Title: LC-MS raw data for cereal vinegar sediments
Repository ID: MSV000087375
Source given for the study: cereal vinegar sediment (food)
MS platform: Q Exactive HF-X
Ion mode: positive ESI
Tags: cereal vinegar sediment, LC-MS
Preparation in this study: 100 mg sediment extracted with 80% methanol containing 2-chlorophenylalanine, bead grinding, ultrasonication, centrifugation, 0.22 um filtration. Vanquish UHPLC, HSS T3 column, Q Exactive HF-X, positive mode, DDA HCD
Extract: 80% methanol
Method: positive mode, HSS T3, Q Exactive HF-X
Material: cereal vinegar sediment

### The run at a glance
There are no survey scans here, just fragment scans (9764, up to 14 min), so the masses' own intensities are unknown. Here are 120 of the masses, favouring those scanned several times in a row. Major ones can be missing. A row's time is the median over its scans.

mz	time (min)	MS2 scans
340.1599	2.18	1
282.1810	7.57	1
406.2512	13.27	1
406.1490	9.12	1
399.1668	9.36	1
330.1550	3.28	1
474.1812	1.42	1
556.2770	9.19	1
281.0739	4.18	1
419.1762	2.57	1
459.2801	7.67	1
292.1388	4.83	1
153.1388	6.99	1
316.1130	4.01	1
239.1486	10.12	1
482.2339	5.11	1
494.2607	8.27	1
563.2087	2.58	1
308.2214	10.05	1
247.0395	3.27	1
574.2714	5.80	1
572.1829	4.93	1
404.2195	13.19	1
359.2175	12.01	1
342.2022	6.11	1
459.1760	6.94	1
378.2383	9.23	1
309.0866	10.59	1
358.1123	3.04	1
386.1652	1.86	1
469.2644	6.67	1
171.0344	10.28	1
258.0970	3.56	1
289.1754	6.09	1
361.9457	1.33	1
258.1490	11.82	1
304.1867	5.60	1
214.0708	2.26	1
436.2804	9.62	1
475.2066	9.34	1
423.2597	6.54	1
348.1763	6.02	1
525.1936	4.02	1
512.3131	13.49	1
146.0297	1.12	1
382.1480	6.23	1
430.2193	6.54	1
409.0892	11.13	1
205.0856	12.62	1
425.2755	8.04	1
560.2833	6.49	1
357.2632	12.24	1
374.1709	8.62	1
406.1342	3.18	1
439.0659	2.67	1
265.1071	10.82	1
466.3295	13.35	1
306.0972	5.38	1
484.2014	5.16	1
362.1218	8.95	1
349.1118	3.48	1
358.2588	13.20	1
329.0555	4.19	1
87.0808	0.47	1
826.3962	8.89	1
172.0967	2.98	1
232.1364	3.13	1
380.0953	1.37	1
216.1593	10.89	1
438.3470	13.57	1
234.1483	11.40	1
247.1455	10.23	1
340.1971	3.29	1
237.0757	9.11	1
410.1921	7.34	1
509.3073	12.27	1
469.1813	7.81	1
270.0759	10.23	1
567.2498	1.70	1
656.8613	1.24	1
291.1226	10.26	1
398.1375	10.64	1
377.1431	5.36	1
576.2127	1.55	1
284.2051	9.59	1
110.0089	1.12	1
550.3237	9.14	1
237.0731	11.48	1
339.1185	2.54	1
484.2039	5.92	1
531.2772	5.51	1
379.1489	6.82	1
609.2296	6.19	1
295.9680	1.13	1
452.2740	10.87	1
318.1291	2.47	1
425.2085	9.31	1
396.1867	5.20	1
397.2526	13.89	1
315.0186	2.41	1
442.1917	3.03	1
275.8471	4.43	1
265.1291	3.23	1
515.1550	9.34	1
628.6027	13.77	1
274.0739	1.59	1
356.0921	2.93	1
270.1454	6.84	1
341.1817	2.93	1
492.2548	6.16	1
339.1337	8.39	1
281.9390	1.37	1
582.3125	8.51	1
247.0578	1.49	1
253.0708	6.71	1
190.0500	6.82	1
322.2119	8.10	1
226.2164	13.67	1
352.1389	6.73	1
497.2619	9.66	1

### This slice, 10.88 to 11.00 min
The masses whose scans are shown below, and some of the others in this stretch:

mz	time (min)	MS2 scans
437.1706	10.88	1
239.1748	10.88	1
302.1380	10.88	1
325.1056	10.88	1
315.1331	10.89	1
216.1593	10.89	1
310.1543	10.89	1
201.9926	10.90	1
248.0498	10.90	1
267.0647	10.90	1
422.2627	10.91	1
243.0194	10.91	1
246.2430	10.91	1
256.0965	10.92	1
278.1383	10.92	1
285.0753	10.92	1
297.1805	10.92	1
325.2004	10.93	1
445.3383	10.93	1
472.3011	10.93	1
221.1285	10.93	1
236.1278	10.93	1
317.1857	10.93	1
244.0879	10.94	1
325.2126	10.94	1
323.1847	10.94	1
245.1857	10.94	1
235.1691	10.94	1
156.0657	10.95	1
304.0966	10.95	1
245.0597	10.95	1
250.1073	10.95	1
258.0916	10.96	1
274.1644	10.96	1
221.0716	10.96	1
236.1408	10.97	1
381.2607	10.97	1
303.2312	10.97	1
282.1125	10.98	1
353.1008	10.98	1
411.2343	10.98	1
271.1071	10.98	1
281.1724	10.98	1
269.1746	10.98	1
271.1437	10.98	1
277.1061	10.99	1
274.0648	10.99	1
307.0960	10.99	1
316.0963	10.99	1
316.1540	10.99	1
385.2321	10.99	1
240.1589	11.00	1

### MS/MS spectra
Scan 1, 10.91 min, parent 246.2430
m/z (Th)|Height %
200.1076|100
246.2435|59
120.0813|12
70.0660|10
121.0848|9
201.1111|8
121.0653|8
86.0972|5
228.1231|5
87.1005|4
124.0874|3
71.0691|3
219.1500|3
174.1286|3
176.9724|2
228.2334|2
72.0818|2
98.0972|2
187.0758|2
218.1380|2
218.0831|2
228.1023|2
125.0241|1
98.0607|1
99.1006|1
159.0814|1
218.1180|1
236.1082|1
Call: Ion formula probably C14H32NO2+.

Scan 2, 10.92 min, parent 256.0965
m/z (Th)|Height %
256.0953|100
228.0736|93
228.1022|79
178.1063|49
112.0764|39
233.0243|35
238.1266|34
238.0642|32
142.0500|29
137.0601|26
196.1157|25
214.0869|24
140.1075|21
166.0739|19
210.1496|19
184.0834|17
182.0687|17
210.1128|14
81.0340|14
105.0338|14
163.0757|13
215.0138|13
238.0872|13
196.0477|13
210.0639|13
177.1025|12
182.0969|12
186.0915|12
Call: Mass differences fit H2O to 238.0872, CO to 228.1022, C2H2O to 214.0869, C2H2O3 to 182.0969. Fragments with one fitting formula: 142.0500 C6H8NO3+, 112.0764 C6H10NO+, 81.0340 C5H5O+. Formula: undetermined. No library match.

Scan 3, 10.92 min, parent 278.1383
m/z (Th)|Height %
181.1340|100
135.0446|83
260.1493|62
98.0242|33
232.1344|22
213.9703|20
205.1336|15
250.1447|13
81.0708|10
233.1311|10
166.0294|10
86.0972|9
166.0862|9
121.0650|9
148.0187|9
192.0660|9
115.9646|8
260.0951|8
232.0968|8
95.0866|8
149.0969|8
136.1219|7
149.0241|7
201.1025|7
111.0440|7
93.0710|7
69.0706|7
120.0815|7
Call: Mass differences fit CO to 250.1447, CH2O2 to 232.1344. Fragments with one fitting formula: 149.0969 C10H13O+, 121.0650 C8H9O+, 120.0815 C8H10N+, 98.0242 C4H4NO2+, 86.0972 C5H12N+, 81.0708 C6H9+, 69.0706 C5H9+. Formula: undetermined. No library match.

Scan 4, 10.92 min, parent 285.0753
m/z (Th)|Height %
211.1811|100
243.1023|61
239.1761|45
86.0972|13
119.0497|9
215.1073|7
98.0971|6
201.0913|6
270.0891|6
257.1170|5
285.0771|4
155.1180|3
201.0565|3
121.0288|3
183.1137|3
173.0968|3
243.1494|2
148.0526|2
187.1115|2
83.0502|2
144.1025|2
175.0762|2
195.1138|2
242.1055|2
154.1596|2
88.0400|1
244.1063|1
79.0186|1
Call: Fragments with one fitting formula: 98.0971 C6H12N+, 86.0972 C5H12N+. Formula: undetermined. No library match.

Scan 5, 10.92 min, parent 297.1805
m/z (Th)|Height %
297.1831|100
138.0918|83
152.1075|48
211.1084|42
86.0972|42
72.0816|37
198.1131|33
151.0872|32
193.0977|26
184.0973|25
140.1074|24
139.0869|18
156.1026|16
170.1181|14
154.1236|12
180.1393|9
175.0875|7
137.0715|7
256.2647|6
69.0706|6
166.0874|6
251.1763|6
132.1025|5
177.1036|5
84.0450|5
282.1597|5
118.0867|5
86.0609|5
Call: Ion formula probably C15H25N2O4+. Confidence 0.84.
Assigned peaks: 69.0706 = C5H9+; 72.0816 = C4H10N+; 84.0450 = C4H6NO+; 86.0609 = C4H8NO+; 86.0972 = C5H12N+; 118.0867 = C5H12NO2+; 132.1025 = C6H14NO2+; 137.0715 = C7H9N2O+; 138.0918 = C8H12NO+; 139.0869 = C7H11N2O+; 140.1074 = C8H14NO+; 151.0872 = C8H11N2O+; 152.1075 = C9H14NO+; 154.1236 = C9H16NO+; 156.1026 = C8H14NO2+; 166.0874 = C9H12NO2+; 170.1181 = C9H16NO2+; 177.1036 = C10H13N2O+; 180.1393 = C11H18NO+; 184.0973 = C9H14NO3+; 193.0977 = C10H13N2O2+; 198.1131 = C10H16NO3+ (loss of C5H9NO); 211.1084 = C10H15N2O3+ (loss of C5H10O); 251.1763 = C14H23N2O2+ (loss of CH2O2); 297.1831 = C15H25N2O4+ (precursor)

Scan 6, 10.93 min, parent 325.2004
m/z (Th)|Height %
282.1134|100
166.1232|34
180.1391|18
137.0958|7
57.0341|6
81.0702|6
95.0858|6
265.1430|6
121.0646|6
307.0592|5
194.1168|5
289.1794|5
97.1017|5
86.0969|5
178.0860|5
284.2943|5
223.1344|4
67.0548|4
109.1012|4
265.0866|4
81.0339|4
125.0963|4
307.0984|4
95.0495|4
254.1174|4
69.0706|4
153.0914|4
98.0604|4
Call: Fragments with one fitting formula: 166.1232 C10H16NO+, 97.1017 C7H13+, 95.0858 C7H11+, 86.0969 C5H12N+, 81.0702 C6H9+, 57.0341 C3H5O+. Formula: undetermined. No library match.

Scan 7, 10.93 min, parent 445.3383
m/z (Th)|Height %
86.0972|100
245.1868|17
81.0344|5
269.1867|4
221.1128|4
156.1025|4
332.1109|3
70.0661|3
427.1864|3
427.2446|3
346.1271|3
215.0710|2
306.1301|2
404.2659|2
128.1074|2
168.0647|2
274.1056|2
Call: Fragments with one fitting formula: 86.0972 C5H12N+. Tentative formulas, best first: C22H45N4O5+, score 0.37. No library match.

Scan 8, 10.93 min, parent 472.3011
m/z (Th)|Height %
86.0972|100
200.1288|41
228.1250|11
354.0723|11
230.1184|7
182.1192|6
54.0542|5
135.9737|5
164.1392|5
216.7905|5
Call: Ion C23H42N3O7+, likely [M+H]+ of C23H41N3O7; structure open. Confidence 0.94.
Assigned peaks: 86.0972 = C5H12N+; 164.1392 = C6H18N3O2+; 182.1192 = C10H16NO2+; 200.1288 = C10H18NO3+; 228.1250 = C11H18NO4+; 230.1184 = C14H16NO2+

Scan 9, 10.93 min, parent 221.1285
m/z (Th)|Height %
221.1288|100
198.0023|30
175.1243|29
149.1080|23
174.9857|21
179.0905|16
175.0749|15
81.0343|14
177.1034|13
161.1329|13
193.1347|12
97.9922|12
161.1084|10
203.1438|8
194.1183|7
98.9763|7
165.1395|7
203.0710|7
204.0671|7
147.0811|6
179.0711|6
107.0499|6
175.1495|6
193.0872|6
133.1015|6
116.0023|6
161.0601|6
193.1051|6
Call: Ion formula probably C12H17N2O2+. This spectrum alone may not be enough to confirm it.

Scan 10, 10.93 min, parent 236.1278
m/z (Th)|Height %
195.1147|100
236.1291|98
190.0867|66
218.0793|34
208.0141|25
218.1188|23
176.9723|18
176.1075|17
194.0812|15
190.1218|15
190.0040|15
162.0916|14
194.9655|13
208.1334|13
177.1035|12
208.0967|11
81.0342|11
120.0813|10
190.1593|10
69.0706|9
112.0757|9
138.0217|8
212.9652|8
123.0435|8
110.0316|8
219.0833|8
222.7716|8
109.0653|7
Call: Ion C13H18NO3+, likely [M+H]+ of C13H17NO3; structure open.

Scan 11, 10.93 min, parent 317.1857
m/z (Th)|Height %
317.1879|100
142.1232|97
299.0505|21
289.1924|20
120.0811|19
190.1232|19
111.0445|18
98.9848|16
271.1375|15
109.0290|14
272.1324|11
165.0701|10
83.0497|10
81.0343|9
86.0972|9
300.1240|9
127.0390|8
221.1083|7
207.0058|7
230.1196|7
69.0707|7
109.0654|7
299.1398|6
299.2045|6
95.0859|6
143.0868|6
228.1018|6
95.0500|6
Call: Ion formula probably C18H25N2O3+. Confidence 0.52.
Assigned peaks: 69.0707 = C5H9+; 81.0343 = C5H5O+; 83.0497 = C5H7O+; 86.0972 = C5H12N+; 95.0500 = C6H7O+; 95.0859 = C7H11+; 109.0290 = C6H5O2+; 109.0654 = C7H9O+; 111.0445 = C6H7O2+; 120.0811 = C8H10N+; 127.0390 = C6H7O3+; 142.1232 = C8H16NO+; 143.0868 = C11H11+; 165.0701 = C13H9+; 190.1232 = C12H16NO+; 221.1083 = C15H13N2+; 230.1196 = C14H16NO2+ (loss of C4H9NO); 289.1924 = C17H25N2O2+ (loss of CO); 317.1879 = C18H25N2O3+ (precursor)

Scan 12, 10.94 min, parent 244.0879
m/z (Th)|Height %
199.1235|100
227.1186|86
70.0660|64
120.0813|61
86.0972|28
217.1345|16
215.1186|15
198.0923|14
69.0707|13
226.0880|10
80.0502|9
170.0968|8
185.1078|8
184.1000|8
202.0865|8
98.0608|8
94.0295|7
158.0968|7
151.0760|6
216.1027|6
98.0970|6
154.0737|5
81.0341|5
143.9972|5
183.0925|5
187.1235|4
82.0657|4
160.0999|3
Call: Fragments with one fitting formula: 170.0968 C12H12N+, 158.0968 C11H12N+, 80.0502 C5H6N+. Formula: undetermined. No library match.

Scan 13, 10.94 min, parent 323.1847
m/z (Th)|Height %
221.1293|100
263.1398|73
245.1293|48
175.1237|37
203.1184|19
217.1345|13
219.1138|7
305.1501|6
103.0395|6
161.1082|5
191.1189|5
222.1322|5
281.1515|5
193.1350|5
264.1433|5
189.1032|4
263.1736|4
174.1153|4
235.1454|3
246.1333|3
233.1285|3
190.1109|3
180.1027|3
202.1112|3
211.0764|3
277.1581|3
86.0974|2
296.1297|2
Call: Fragments with one fitting formula: 161.1082 C10H13N2+, 103.0395 C4H7O3+. Formula: undetermined. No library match.

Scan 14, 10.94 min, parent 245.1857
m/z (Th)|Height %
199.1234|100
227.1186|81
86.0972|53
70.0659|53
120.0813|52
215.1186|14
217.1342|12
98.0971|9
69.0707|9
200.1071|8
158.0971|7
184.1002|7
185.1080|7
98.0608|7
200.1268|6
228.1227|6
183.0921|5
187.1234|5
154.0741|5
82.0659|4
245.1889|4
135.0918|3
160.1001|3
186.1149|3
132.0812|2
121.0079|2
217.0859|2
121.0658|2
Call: Ion C12H25N2O3+, likely [M+H]+ of C12H24N2O3; structure open.

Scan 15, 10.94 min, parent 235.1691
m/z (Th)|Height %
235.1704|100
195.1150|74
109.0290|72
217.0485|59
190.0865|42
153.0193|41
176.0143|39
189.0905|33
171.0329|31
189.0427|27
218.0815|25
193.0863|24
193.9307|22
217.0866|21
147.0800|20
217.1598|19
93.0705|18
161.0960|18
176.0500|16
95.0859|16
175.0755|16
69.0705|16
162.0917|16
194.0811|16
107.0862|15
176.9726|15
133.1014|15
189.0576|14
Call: Mass differences fit H2O to 217.1598. Fragments with one fitting formula: 162.0917 C10H12NO+, 133.1014 C10H13+, 109.0290 C6H5O2+, 107.0862 C8H11+, 95.0859 C7H11+, 93.0705 C7H9+, 69.0705 C5H9+. Formula: undetermined. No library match.

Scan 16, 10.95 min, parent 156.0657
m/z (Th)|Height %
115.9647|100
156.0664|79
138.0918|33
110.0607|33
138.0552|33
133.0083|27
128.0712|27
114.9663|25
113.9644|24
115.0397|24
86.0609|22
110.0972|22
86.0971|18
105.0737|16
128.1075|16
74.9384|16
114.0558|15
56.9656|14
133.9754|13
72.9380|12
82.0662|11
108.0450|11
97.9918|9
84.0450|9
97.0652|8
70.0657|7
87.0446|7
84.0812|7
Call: Ion formula probably C7H10NO3+. This spectrum alone may not be enough to confirm it.

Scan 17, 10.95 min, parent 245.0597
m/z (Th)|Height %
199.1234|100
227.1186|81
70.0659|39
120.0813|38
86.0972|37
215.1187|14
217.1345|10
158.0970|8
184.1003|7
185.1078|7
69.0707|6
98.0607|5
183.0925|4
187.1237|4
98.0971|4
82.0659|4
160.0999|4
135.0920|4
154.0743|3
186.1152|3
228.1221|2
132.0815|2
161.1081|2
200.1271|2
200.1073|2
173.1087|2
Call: Fragments with one fitting formula: 120.0813 C8H10N+, 86.0972 C5H12N+, 70.0659 C4H8N+, 69.0707 C5H9+. Formula: undetermined. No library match.

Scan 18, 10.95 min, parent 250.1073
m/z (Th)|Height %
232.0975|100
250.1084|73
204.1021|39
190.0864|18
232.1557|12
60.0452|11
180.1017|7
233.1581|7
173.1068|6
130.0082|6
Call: Composition C13H16NO4+; not identified further. Confidence 1.00.
Assigned peaks: 60.0452 = C2H6NO+; 180.1017 = C10H14NO2+ (loss of C3H2O2); 190.0864 = C11H12NO2+ (loss of C2H4O2); 204.1021 = C12H14NO2+ (loss of CH2O2); 232.0975 = C13H14NO3+ (loss of H2O); 250.1084 = C13H16NO4+ (precursor)

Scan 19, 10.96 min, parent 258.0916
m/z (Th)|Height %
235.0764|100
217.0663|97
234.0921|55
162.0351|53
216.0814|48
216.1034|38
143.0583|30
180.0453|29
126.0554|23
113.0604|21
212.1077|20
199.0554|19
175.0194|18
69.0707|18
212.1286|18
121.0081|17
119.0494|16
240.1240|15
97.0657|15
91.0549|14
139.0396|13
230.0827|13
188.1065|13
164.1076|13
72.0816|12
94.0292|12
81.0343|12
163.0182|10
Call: Likely metal adduct ion. Confidence 0.51.

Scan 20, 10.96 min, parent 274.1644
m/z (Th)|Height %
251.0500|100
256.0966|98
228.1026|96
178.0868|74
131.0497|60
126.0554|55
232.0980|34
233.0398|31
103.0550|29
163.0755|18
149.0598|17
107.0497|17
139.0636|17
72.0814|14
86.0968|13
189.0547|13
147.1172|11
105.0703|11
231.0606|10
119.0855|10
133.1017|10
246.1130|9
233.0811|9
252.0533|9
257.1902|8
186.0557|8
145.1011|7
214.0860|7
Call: Fragments with one fitting formula: 147.1172 C11H15+, 133.1017 C10H13+, 126.0554 C6H8NO2+, 105.0703 C8H9+, 103.0550 C8H7+, 86.0968 C5H12N+, 72.0814 C4H10N+. Formula: undetermined. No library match.

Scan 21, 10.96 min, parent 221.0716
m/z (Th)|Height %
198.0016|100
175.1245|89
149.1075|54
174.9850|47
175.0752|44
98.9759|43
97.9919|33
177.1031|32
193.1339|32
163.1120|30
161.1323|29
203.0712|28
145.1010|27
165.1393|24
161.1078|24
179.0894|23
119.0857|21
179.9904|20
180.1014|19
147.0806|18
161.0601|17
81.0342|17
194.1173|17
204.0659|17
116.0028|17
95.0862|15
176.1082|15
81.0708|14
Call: Fragments with one fitting formula: 119.0857 C9H11+, 95.0862 C7H11+, 81.0708 C6H9+, 81.0342 C5H5O+. Formula: undetermined. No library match.

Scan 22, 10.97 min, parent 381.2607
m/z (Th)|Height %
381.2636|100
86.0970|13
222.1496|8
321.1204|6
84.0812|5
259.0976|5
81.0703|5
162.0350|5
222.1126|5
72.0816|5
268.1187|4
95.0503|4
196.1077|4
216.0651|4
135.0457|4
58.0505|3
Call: Fragments with one fitting formula: 86.0970 C5H12N+, 84.0812 C5H10N+, 81.0703 C6H9+, 72.0816 C4H10N+. Formula: undetermined. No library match.

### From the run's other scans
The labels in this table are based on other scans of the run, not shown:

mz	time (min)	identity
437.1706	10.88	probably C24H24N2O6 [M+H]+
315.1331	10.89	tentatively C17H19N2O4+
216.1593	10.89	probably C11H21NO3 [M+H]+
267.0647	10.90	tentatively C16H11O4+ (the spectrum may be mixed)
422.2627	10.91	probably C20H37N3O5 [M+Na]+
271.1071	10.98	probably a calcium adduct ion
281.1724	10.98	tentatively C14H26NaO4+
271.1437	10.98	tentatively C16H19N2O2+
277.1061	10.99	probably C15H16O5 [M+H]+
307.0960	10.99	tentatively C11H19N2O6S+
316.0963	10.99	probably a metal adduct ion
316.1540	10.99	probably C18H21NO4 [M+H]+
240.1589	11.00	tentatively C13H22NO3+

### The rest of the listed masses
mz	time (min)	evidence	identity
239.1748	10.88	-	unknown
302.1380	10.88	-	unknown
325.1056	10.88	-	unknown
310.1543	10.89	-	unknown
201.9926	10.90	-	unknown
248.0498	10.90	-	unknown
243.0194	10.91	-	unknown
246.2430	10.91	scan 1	tentatively C14H32NO2+
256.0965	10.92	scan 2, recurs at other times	unknown (perhaps background, or a peak's tail)
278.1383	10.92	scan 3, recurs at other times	unknown (perhaps background, or a peak's tail)
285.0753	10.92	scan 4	unknown
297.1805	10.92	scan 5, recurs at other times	tentatively C15H25N2O4+ (perhaps background, or a peak's tail)
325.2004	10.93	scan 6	unknown
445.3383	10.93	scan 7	unknown
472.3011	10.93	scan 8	probably C23H41N3O7 [M+H]+
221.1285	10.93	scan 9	tentatively C12H17N2O2+
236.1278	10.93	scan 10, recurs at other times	probably C13H17NO3 [M+H]+ (perhaps background, or a peak's tail)
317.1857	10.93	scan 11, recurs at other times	tentatively C18H25N2O3+ (perhaps background, or a peak's tail)
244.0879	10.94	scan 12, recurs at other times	unknown (perhaps background, or a peak's tail)
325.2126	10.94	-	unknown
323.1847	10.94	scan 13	unknown
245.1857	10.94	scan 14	probably C12H24N2O3 [M+H]+
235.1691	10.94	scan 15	unknown
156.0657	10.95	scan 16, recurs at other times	tentatively C7H10NO3+ (perhaps background, or a peak's tail)
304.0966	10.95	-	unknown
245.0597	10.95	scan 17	unknown
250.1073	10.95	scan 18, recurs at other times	C13H16NO4+ (perhaps background, or a peak's tail)
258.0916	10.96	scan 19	probably a metal adduct ion
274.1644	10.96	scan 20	unknown
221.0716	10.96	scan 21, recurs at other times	unknown (perhaps background, or a peak's tail)
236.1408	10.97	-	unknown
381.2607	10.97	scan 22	unknown
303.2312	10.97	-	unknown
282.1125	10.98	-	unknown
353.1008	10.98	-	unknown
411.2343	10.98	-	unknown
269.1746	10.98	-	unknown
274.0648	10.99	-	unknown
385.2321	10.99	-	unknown